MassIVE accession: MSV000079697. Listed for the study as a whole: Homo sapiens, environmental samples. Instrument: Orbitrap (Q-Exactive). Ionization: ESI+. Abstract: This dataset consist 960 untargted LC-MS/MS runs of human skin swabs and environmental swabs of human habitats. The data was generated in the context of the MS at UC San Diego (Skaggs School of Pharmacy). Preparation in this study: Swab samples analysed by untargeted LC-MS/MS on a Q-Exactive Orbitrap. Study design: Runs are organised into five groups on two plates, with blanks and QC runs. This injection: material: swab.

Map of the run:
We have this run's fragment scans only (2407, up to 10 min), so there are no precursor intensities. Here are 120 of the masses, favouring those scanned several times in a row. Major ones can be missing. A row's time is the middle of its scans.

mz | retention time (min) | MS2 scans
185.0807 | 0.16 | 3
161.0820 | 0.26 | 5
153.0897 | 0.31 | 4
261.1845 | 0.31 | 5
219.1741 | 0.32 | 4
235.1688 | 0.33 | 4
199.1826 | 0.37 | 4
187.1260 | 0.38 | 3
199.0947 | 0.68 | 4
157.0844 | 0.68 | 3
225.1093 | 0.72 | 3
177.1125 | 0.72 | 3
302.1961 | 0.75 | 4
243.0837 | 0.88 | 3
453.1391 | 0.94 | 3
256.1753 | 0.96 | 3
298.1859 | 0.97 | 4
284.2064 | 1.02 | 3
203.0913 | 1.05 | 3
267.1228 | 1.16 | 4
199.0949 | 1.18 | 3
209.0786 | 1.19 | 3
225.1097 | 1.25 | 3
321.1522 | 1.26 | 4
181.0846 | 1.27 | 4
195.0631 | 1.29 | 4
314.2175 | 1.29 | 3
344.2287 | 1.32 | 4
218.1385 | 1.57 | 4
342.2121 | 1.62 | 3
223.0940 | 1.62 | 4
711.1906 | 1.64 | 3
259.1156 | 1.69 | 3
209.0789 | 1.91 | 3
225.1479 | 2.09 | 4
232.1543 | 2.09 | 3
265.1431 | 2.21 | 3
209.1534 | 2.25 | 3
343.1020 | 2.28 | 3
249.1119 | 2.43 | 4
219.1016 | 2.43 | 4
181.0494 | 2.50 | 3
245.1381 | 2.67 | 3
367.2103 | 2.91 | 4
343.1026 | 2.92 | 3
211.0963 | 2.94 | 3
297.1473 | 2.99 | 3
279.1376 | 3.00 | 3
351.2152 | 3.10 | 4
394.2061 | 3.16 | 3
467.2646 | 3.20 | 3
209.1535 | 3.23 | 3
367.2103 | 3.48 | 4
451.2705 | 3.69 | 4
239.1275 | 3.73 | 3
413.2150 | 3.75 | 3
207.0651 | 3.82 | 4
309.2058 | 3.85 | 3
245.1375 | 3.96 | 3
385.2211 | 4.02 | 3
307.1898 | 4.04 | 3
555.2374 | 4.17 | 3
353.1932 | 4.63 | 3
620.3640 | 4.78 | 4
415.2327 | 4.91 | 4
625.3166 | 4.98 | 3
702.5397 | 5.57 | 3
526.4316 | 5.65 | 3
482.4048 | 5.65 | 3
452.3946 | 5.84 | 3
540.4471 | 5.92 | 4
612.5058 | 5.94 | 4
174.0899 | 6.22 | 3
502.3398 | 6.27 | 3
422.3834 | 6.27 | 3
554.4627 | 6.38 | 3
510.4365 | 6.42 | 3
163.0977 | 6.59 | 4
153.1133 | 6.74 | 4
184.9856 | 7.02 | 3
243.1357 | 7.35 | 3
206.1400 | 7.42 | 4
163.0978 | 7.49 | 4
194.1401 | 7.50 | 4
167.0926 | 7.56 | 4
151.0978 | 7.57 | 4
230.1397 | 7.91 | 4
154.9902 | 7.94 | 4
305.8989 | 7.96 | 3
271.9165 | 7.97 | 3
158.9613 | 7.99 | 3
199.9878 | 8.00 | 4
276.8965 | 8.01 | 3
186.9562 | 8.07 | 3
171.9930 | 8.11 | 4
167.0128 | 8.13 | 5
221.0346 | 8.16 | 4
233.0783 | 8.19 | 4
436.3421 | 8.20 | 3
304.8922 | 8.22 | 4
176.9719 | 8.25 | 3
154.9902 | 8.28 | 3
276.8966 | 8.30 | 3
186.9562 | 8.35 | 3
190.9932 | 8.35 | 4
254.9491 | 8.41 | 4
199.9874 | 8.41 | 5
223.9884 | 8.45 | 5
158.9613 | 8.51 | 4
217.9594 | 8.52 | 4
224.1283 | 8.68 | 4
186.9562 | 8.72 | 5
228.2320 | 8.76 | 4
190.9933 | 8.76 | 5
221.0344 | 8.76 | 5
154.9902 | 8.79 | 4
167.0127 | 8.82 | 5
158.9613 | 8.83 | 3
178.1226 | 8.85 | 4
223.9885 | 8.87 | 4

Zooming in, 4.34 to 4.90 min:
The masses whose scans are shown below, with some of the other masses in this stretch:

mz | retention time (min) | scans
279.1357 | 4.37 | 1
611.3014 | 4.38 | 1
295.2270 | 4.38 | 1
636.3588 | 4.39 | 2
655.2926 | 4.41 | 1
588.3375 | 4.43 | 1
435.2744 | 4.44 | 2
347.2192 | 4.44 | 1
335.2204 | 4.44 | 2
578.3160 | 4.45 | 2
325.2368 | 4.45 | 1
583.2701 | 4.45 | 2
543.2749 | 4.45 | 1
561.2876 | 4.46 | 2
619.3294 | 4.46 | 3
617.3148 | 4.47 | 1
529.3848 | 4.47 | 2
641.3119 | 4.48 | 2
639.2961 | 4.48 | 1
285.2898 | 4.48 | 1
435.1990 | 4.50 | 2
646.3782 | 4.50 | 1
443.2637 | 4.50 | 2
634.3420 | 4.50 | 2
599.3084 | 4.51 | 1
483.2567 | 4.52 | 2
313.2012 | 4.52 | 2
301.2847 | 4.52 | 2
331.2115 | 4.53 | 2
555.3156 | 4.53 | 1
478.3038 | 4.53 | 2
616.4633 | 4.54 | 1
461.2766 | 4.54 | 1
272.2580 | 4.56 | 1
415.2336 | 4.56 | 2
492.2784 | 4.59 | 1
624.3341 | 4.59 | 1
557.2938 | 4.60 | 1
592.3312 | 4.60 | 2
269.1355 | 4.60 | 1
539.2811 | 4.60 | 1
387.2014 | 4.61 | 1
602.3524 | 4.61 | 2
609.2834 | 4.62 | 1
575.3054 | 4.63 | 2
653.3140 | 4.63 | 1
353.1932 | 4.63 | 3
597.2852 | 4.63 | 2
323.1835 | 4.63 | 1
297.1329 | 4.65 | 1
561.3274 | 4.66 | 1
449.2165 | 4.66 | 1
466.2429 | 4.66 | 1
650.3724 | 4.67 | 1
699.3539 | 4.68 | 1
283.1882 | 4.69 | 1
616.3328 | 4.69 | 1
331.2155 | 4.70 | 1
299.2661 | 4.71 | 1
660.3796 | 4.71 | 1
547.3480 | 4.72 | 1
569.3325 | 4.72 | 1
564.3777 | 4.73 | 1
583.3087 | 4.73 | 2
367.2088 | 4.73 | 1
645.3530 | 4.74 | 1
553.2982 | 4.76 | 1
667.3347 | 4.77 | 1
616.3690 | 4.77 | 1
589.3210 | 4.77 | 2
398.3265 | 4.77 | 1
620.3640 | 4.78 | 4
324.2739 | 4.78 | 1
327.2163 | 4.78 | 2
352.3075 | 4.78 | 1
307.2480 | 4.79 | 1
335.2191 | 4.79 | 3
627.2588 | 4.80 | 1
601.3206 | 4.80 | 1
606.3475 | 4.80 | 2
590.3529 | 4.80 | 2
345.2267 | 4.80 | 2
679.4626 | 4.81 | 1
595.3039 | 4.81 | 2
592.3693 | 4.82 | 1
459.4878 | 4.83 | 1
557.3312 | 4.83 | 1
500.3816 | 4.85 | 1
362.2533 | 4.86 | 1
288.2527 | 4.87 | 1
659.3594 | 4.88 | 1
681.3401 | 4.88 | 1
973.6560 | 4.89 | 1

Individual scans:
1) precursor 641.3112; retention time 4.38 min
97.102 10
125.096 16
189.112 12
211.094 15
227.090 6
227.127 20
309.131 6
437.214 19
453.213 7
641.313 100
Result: Best ion formula, uncertain: C30H50NaO13+. This ion alone may not settle the call. (p = 0.67).
Annotated peaks: 641.313 C30H50NaO13+ (precursor); 453.213 C23H33O9+; 437.214 C21H34NaO8+; 309.131 C14H22NaO6+; 227.127 C12H19O4+; 211.094 C9H16NaO4+; 189.112 C9H17O4+; 97.102 C7H13+

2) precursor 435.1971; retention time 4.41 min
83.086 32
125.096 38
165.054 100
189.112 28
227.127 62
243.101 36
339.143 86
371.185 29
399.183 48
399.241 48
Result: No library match. No confident formula. Fragments with one fitting formula: 83.086 C6H11+.

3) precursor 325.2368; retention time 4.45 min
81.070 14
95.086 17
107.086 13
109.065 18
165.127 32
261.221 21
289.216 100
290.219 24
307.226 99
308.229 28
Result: Level 3: related to FA 18:2;O, with +CO (+27.9949 Da). Ion C19H33O4+, neutral C19H32O4. The scaffold is a hypothesis.
Annotated peaks: 307.226 C19H31O3+ loss of H2O; 289.216 C19H29O2+ loss of 2 H2O; 261.221 C18H29O+ loss of CH2O2 + H2O; 165.127 C11H17O+; 109.065 C7H9O+; 107.086 C8H11+; 95.086 C7H11+; 81.070 C6H9+

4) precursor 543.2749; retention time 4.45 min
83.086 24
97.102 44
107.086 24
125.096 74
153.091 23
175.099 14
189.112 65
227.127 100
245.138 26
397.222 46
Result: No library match. No confident formula. Fragments with one fitting formula: 107.086 C8H11+, 97.102 C7H13+, 83.086 C6H11+.

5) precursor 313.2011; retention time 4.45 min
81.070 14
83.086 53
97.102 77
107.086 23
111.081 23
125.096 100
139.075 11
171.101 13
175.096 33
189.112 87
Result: Best ion formula, uncertain: C17H29O5+. (p = 0.88).
Annotated peaks: 189.112 C9H17O4+; 175.096 C8H15O4+; 171.101 C9H15O3+; 139.075 C8H11O2+; 111.081 C7H11O+; 107.086 C8H11+; 97.102 C7H13+; 83.086 C6H11+; 81.070 C6H9+

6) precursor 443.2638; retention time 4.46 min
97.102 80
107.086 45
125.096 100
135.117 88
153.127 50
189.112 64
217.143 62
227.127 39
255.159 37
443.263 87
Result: The ion is C23H39O8+. May be an in-source fragment. (p = 0.99).
Annotated peaks: 443.263 C23H39O8+ (precursor); 255.159 C14H23O4+; 227.127 C12H19O4+; 217.143 C11H21O4+; 189.112 C9H17O4+; 153.127 C10H17O+; 135.117 C10H15+; 107.086 C8H11+; 97.102 C7H13+

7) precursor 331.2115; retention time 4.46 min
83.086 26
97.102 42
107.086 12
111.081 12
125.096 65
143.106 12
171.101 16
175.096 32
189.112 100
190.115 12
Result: C17H31O6+; most likely C17H30O6 as [M+H]+. No structure assigned. (p = 0.95).
Possible structures for C17H30O6 [M+H]+ (probability): O=C(O)CCCCCCCOC(=O)CCCCCCCC(=O)O (in silico) 10%; other 90%
Annotated peaks: 189.112 C9H17O4+; 175.096 C8H15O4+; 171.101 C9H15O3+; 143.106 C8H15O2+; 111.081 C7H11O+; 107.086 C8H11+; 97.102 C7H13+; 83.086 C6H11+

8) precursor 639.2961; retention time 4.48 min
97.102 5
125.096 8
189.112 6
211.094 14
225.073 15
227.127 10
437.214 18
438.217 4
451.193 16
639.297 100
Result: Best ion formula, uncertain: C30H48NaO13+.
Annotated peaks: 639.297 C30H48NaO13+ (precursor); 451.193 C21H32NaO9+; 437.214 C21H34NaO8+; 227.127 C12H19O4+; 225.073 C9H14NaO5+; 211.094 C9H16NaO4+; 189.112 C9H17O4+; 97.102 C7H13+

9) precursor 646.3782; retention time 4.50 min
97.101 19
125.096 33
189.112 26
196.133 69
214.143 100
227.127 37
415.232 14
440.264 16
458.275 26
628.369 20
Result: C32H56NO12+; most likely C32H55NO12 as [M+H]+. No structure assigned. (p = 0.98). Likely class: Glycerolipids.
Annotated peaks: 628.369 C32H54NO11+ loss of H2O; 458.275 C23H40NO8+; 440.264 C23H38NO7+; 415.232 C21H35O8+; 227.127 C12H19O4+; 214.143 C11H20NO3+; 196.133 C11H18NO2+; 189.112 C9H17O4+; 97.101 C7H13+

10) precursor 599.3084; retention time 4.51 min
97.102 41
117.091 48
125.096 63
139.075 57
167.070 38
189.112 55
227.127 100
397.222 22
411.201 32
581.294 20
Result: C30H47O12+; most likely C30H46O12 as [M+H]+. No structure assigned. (p = 0.74).
Annotated peaks: 581.294 C30H45O11+ loss of H2O; 411.201 C21H31O8+; 397.222 C21H33O7+; 227.127 C12H19O4+; 189.112 C9H17O4+; 167.070 C9H11O3+; 139.075 C8H11O2+; 117.091 C6H13O2+; 97.102 C7H13+

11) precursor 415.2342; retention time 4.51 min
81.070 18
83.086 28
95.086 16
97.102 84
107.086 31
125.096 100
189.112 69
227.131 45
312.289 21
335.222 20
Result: The ion is C21H35O8+. (p = 0.94).
Annotated peaks: 335.222 C20H31O4+ loss of CH4O4; 189.112 C9H17O4+; 107.086 C8H11+; 97.102 C7H13+; 95.086 C7H11+; 83.086 C6H11+; 81.070 C6H9+

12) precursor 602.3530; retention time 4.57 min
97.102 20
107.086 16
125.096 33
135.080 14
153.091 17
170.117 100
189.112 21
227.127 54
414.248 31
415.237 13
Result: Best ion formula, uncertain: C30H52NO11+. (p = 0.67).
Annotated peaks: 414.248 C21H36NO7+; 227.127 C12H19O4+; 189.112 C9H17O4+; 170.117 C9H16NO2+; 153.091 C9H13O2+; 135.080 C9H11O+; 107.086 C8H11+; 97.102 C7H13+

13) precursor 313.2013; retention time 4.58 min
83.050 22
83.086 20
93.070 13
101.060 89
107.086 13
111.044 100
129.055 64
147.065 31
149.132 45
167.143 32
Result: Appears at about the same time as scan 7, and the two masses fit one molecule, C17H30O6, as [M+H]+ there and [M+H-H2O]+ here. That would make the ion C17H29O5+.
Annotated peaks: 167.143 C11H19O+; 149.132 C11H17+; 147.065 C6H11O4+; 129.055 C6H9O3+; 111.044 C6H7O2+; 107.086 C8H11+; 101.060 C5H9O2+; 93.070 C7H9+; 83.086 C6H11+; 83.050 C5H7O+

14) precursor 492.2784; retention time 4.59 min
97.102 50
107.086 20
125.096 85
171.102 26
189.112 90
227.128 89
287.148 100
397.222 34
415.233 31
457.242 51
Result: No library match. No confident formula. Losses from the precursor: H2O + NH3 to 457.242. Fragments with one fitting formula: 171.102 C9H15O3+, 107.086 C8H11+, 97.102 C7H13+.

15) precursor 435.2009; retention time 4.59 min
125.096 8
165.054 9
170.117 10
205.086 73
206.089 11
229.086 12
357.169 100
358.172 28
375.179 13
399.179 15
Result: The ion is C23H31O8+. (p = 0.91).
Annotated peaks: 399.179 C23H27O6+ loss of 2 H2O; 375.179 C21H27O6+ loss of C2H4O2; 357.169 C21H25O5+ loss of C2H6O3; 229.086 C14H13O3+; 205.086 C12H13O3+; 165.054 C9H9O3+

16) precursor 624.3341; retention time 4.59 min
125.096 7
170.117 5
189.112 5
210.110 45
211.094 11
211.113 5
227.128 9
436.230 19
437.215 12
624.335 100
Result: C30H51NNaO11+; most likely C30H51NO11 as [M+Na]+. No structure assigned. (p = 0.81).
Annotated peaks: 624.335 C30H51NNaO11+ (precursor); 436.230 C21H35NNaO7+; 227.128 C12H19O4+; 211.094 C9H16NaO4+; 210.110 C9H17NNaO3+; 189.112 C9H17O4+; 170.117 C9H16NO2+

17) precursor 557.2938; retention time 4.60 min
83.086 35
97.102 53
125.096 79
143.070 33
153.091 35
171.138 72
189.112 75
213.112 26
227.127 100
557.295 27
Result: The ion is C28H45O11+. (p = 0.95).
Annotated peaks: 557.295 C28H45O11+ (precursor); 227.127 C12H19O4+; 213.112 C11H17O4+; 189.112 C9H17O4+; 171.138 C10H19O2+; 153.091 C9H13O2+; 143.070 C7H11O3+; 97.102 C7H13+; 83.086 C6H11+

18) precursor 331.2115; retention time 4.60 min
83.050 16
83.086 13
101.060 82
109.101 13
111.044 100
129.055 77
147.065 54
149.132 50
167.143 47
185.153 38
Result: C17H31O6+; most likely C17H30O6 as [M+H]+. No structure assigned. (p = 0.97).
Possible structures for C17H30O6 [M+H]+ (probability): O=C(O)CCCCCCCCCCOC(=O)CCCCC(=O)O (in silico) 8%; CCCCCCCCC(CC(=O)O)OC(=O)CCCCC(=O)O (in silico) 3%; other 89%
Annotated peaks: 185.153 C11H21O2+; 167.143 C11H19O+; 149.132 C11H17+; 147.065 C6H11O4+; 129.055 C6H9O3+; 111.044 C6H7O2+; 109.101 C8H13+; 101.060 C5H9O2+; 83.086 C6H11+; 83.050 C5H7O+

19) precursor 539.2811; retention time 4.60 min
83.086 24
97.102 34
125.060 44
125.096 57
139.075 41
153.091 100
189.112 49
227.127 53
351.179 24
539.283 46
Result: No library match. Ranked ion formulas (unconfirmed): C23H43N2O12+, score 0.53. Top candidate: [M+H]+ of C23H42N2O12. Assuming C23H43N2O12+: fragment formulas: 227.127 C12H19O4+, 189.112 C9H17O4+, 153.091 C9H13O2+, 139.075 C8H11O2+, 125.060 C7H9O2+, 97.102 C7H13+, 83.086 C6H11+.

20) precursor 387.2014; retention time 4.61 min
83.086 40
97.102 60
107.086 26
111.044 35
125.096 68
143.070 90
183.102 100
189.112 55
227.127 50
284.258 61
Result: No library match. No confident formula. Fragments with one fitting formula: 143.070 C7H11O3+, 111.044 C6H7O2+, 107.086 C8H11+, 97.102 C7H13+, 83.086 C6H11+.

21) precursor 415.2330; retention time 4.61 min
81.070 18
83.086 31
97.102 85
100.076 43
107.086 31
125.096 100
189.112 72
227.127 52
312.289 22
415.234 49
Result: The ion is C21H35O8+. (p = 0.94).
Annotated peaks: 415.234 C21H35O8+ (precursor); 227.127 C12H19O4+; 189.112 C9H17O4+; 107.086 C8H11+; 97.102 C7H13+; 83.086 C6H11+; 81.070 C6H9+

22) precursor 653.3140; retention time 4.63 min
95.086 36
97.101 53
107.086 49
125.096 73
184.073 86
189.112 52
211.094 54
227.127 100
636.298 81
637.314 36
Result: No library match. No confident formula. Fragments with one fitting formula: 107.086 C8H11+, 97.101 C7H13+, 95.086 C7H11+.

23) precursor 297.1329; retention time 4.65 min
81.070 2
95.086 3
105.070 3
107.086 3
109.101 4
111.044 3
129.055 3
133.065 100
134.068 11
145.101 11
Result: C15H21O6+; most likely C15H20O6 as [M+H]+. No structure assigned. (p = 0.90).
Annotated peaks: 145.101 C11H13+; 133.065 C9H9O+

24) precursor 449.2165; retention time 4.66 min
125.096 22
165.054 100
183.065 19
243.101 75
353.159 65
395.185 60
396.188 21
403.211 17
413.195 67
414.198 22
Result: C24H33O8+; most likely C24H32O8 as [M+H]+. No structure assigned. (p = 0.70).
Annotated peaks: 413.195 C24H29O6+ loss of 2 H2O; 403.211 C23H31O6+ loss of CH2O2; 395.185 C24H27O5+ loss of 3 H2O; 353.159 C18H25O7+ loss of C6H8O; 243.101 C15H15O3+; 183.065 C9H11O4+; 165.054 C9H9O3+

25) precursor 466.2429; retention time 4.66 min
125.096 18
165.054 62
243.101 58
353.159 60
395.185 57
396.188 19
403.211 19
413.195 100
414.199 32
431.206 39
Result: Elutes with scan 24, and together they fit one molecule, C24H32O8, as [M+H]+ there and [M+NH4]+ here. The ion is then C24H36NO8+.
Annotated peaks: 431.206 C24H31O7+ loss of H2O + NH3; 413.195 C24H29O6+ loss of 2 H2O + NH3; 403.211 C23H31O6+ loss of CH5NO2; 395.185 C24H27O5+; 353.159 C18H25O7+; 243.101 C15H15O3+; 165.054 C9H9O3+

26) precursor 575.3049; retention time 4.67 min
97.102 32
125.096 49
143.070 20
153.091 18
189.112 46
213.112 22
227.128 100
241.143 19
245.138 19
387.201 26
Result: The ion is C28H47O12+. (p = 1.00). Likely class: Glycerolipids.
Annotated peaks: 387.201 C19H31O8+; 245.138 C12H21O5+; 241.143 C13H21O4+; 227.128 C12H19O4+; 213.112 C11H17O4+; 189.112 C9H17O4+; 153.091 C9H13O2+; 143.070 C7H11O3+; 97.102 C7H13+

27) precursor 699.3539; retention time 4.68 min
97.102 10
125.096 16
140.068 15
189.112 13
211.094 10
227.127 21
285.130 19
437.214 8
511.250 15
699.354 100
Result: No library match. No confident formula. Fragments with one fitting formula: 97.102 C7H13+.

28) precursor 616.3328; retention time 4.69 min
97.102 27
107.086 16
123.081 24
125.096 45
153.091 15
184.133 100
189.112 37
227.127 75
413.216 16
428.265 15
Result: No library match. Ranked ion formulas (unconfirmed): C30H50NO12+, score 0.70. Assuming C30H50NO12+: fragments: 428.265 C22H38NO7+, 413.216 C21H33O8+, 227.127 C12H19O4+, 189.112 C9H17O4+, 184.133 C10H18NO2+, 153.091 C9H13O2+, 107.086 C8H11+, 97.102 C7H13+.

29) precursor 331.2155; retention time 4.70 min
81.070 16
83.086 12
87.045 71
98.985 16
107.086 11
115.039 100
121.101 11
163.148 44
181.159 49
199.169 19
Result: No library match. No confident formula. Fragments with one fitting formula: 163.148 C12H19+, 121.101 C9H13+, 115.039 C5H7O3+, 107.086 C8H11+, 87.045 C4H7O2+, 83.086 C6H11+, 81.070 C6H9+.

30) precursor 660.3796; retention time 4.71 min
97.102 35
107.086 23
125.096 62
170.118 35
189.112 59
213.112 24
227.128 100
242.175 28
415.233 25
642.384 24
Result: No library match. No confident formula. Fragments with one fitting formula: 170.118 C9H16NO2+, 107.086 C8H11+, 97.102 C7H13+.

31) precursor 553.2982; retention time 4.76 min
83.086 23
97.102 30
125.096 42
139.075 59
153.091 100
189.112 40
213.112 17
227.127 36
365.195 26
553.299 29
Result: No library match. Ranked ion formulas (unconfirmed): C29H45O10+, score 0.61; C27H46NaO10+, score 0.09. Assuming C29H45O10+: fragments: 365.195 C20H29O6+, 227.127 C12H19O4+, 213.112 C11H17O4+, 189.112 C9H17O4+, 153.091 C9H13O2+, 139.075 C8H11O2+, 97.102 C7H13+, 83.086 C6H11+.

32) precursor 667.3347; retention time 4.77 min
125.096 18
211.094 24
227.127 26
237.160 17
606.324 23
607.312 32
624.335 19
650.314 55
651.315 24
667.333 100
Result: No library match. No confident formula.

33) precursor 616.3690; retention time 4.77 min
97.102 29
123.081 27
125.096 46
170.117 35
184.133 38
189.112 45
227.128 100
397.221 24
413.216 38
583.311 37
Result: Best ion formula, uncertain: C31H54NO11+. (p = 0.72).
Annotated peaks: 413.216 C21H33O8+; 397.221 C21H33O7+; 227.128 C12H19O4+; 189.112 C9H17O4+; 184.133 C10H18NO2+; 170.117 C9H16NO2+; 97.102 C7H13+

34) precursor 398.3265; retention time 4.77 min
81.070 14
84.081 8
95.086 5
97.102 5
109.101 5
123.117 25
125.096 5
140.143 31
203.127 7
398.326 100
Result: The ion is C23H44NO4+. (p = 1.00). Likely class: Fatty Acyls.
Annotated peaks: 398.326 C23H44NO4+ (precursor); 203.127 C10H19O4+; 140.143 C9H18N+; 123.117 C9H15+; 109.101 C8H13+; 97.102 C7H13+; 95.086 C7H11+; 84.081 C5H10N+; 81.070 C6H9+

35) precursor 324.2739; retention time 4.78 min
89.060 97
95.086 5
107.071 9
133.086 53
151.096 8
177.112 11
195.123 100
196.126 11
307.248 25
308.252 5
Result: [M+NH4]+ of C16H34O5; best candidate, uncertain: CCCCCCCCOCCOCCOCCOCCO. (p = 0.63). Likely class: Organooxygen compounds.
Possible structures for C16H34O5 [M+NH4]+ (probability): CCCCCCCCOCCOCCOCCOCCO 63%; other 37%
Annotated peaks: 307.248 C16H35O5+ loss of NH3; 195.123 C8H19O5+; 177.112 C8H17O4+; 151.096 C6H15O4+; 133.086 C6H13O3+; 107.071 C4H11O3+; 95.086 C7H11+; 89.060 C4H9O2+

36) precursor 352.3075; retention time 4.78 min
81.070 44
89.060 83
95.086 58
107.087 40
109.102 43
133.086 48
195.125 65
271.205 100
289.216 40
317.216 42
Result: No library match. No confident formula. Fragments with one fitting formula: 133.086 C6H13O3+, 109.102 C8H13+, 95.086 C7H11+, 89.060 C4H9O2+, 81.070 C6H9+. Commonly read as 133.086 (polyethylene glycol unit), 89.060 (polyethylene glycol unit), though other structures fit.

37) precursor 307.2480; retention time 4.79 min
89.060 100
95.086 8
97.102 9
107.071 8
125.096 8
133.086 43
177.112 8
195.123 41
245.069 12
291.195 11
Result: Appears at about the same time as scan 35, and together they fit one molecule, C16H34O5, as [M+NH4]+ there and [M+H]+ here. So this ion is probably C16H35O5+.
Possible structures for C16H34O5 [M+H]+ (probability): CCCCCCCCOCCOCCOCCOCCO 28%; other 72%
Annotated peaks: 195.123 C8H19O5+; 177.112 C8H17O4+; 133.086 C6H13O3+; 107.071 C4H11O3+; 97.102 C7H13+; 95.086 C7H11+; 89.060 C4H9O2+

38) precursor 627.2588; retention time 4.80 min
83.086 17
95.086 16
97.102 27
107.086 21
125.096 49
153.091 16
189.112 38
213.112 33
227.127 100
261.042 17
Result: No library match. No confident formula. Fragments with one fitting formula: 107.086 C8H11+, 97.102 C7H13+, 95.086 C7H11+, 83.086 C6H11+.

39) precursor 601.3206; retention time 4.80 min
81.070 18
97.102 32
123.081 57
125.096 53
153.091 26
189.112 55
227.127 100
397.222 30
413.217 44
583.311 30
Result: C30H49O12+; most likely C30H48O12 as [M+H]+. No structure assigned. (p = 0.93).
Annotated peaks: 583.311 C30H47O11+ loss of H2O; 413.217 C21H33O8+; 397.222 C21H33O7+; 227.127 C12H19O4+; 189.112 C9H17O4+; 153.091 C9H13O2+; 97.102 C7H13+; 81.070 C6H9+

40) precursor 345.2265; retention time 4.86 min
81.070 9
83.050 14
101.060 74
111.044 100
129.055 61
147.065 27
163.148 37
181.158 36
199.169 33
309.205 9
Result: C18H33O6+; most likely C18H32O6 as [M+H]+. No structure assigned. (p = 0.99).
Possible structures for C18H32O6 [M+H]+ (probability): O=C(O)CCCCCCCCCCCOC(=O)CCCCC(=O)O (in silico) 12%; other 88%
Annotated peaks: 309.205 C18H29O4+ loss of 2 H2O; 199.169 C12H23O2+; 181.158 C12H21O+; 163.148 C12H19+; 147.065 C6H11O4+; 129.055 C6H9O3+; 111.044 C6H7O2+; 101.060 C5H9O2+; 83.050 C5H7O+; 81.070 C6H9+

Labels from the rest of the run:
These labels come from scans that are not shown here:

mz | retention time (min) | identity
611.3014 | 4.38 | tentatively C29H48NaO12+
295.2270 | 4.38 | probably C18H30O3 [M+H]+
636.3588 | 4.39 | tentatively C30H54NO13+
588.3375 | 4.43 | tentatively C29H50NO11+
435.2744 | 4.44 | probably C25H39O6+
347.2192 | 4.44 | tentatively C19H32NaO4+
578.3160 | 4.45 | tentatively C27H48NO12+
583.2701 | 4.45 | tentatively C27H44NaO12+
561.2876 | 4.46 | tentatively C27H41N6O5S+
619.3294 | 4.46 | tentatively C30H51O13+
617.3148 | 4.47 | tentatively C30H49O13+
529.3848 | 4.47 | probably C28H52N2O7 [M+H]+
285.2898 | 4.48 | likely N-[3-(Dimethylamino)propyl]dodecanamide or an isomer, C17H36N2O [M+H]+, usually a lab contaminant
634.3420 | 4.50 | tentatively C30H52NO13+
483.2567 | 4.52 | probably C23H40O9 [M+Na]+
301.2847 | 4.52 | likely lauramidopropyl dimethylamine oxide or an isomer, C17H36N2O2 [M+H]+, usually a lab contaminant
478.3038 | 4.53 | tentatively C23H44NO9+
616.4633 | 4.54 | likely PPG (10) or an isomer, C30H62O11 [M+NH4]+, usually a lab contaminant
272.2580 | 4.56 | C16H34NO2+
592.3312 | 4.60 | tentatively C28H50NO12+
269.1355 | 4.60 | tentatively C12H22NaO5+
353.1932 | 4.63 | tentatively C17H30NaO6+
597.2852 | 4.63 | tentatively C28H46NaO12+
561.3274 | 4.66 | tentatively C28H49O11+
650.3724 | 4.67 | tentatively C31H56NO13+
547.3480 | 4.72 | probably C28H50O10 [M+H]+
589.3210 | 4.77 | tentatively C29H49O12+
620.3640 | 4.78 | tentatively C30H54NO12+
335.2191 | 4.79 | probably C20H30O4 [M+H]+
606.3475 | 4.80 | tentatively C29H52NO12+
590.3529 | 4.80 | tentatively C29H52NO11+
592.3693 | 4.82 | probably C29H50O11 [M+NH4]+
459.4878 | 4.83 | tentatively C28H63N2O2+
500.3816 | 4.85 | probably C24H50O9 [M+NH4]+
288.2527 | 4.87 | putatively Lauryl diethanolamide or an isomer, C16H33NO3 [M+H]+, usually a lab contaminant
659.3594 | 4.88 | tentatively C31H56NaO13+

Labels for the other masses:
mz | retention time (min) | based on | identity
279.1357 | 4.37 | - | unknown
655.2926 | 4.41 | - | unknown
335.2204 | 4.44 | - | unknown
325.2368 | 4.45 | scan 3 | C19H33O4+
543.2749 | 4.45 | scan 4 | unknown
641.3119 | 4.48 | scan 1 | tentatively C30H50NaO13+
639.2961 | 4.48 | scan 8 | tentatively C30H48NaO13+
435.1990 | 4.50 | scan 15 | C23H31O8+
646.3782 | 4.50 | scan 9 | probably C32H55NO12 [M+H]+
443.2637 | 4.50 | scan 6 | C23H39O8+
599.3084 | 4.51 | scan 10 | probably C30H46O12 [M+H]+
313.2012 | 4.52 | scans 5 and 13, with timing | probably [M+H-H2O]+ of the molecule that gives 331.2115 (C17H30O6)
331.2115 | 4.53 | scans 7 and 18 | probably C17H30O6 [M+H]+
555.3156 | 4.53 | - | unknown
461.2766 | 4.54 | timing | probably [M+H]+ of the molecule that gives 483.2567 (C23H40O9)
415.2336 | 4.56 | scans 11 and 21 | C21H35O8+
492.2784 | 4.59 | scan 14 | unknown
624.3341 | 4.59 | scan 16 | probably C30H51NO11 [M+Na]+
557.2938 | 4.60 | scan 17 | C28H45O11+
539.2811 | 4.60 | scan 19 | unknown
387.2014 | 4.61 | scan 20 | unknown
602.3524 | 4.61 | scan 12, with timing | probably [M+H]+ of the molecule that gives 624.3341 (C30H51NO11)
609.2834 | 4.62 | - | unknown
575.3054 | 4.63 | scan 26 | C28H47O12+
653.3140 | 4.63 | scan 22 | unknown
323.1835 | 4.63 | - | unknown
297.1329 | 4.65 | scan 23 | probably C15H20O6 [M+H]+
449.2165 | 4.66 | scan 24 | probably C24H32O8 [M+H]+
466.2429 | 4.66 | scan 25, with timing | probably [M+NH4]+ of the molecule that gives 449.2165 (C24H32O8)
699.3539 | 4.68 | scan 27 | unknown
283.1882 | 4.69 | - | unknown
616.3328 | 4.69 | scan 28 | unknown
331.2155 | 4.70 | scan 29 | unknown
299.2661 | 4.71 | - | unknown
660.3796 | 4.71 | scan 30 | unknown
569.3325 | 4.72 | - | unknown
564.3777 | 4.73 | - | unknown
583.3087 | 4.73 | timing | probably [M+H-H2O]+ of the molecule that gives 601.3206 (C30H48O12)
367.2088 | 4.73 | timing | probably [M+Na]+ of the molecule that gives 345.2267 (C18H32O6)
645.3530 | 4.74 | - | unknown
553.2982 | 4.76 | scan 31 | unknown
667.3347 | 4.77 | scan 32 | unknown
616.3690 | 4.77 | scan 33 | tentatively C31H54NO11+
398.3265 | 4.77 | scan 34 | C23H44NO4+
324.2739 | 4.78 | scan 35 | tentatively CCCCCCCCOCCOCCOCCOCCO, C16H34O5 [M+NH4]+, usually a lab contaminant
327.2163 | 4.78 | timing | probably [M+H-H2O]+ of the molecule that gives 345.2267 (C18H32O6)
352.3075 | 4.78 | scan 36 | unknown
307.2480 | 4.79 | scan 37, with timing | probably [M+H]+ of the molecule that gives 324.2739 (tentatively CCCCCCCCOCCOCCOCCOCCO), usually a lab contaminant
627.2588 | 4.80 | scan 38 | unknown
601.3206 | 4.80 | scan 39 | probably C30H48O12 [M+H]+
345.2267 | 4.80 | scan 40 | probably C18H32O6 [M+H]+
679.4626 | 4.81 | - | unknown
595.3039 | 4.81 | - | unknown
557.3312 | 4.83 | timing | probably [M+H-H2O]+ of the molecule that gives 592.3693 (C29H50O11)
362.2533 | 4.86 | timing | probably [M+NH4]+ of the molecule that gives 345.2267 (C18H32O6)
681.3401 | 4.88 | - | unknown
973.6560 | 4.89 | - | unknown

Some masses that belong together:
- At 4.52 min, 2 masses probably come from one molecule, C23H40O9: 483.2567 [M+Na]+ and 461.2766 [M+H]+.
- At 4.53 min, 2 masses probably come from one molecule, C17H30O6: 331.2115 [M+H]+ and 313.2012 [M+H-H2O]+.
- At 4.59 min, 2 masses probably come from one molecule, C30H51NO11: 624.3341 [M+Na]+ and 602.3524 [M+H]+.
- At 4.66 min, 2 masses probably come from one molecule, C24H32O8: 449.2165 [M+H]+ and 466.2429 [M+NH4]+.
- At 4.78 min, 2 masses probably come from one molecule, tentatively CCCCCCCCOCCOCCOCCOCCO (C16H34O5), usually a lab contaminant: 324.2739 [M+NH4]+ and 307.2480 [M+H]+.
- At 4.80 min, 2 masses probably come from one molecule, C30H48O12: 601.3206 [M+H]+ and 583.3087 [M+H-H2O]+.
- At 4.80 min, 4 masses probably come from one molecule, C18H32O6: 345.2267 [M+H]+, 367.2088 [M+Na]+, 362.2533 [M+NH4]+ and 327.2163 [M+H-H2O]+.
- At 4.82 min, 2 masses probably come from one molecule, C29H50O11: 592.3693 [M+NH4]+ and 557.3312 [M+H-H2O]+.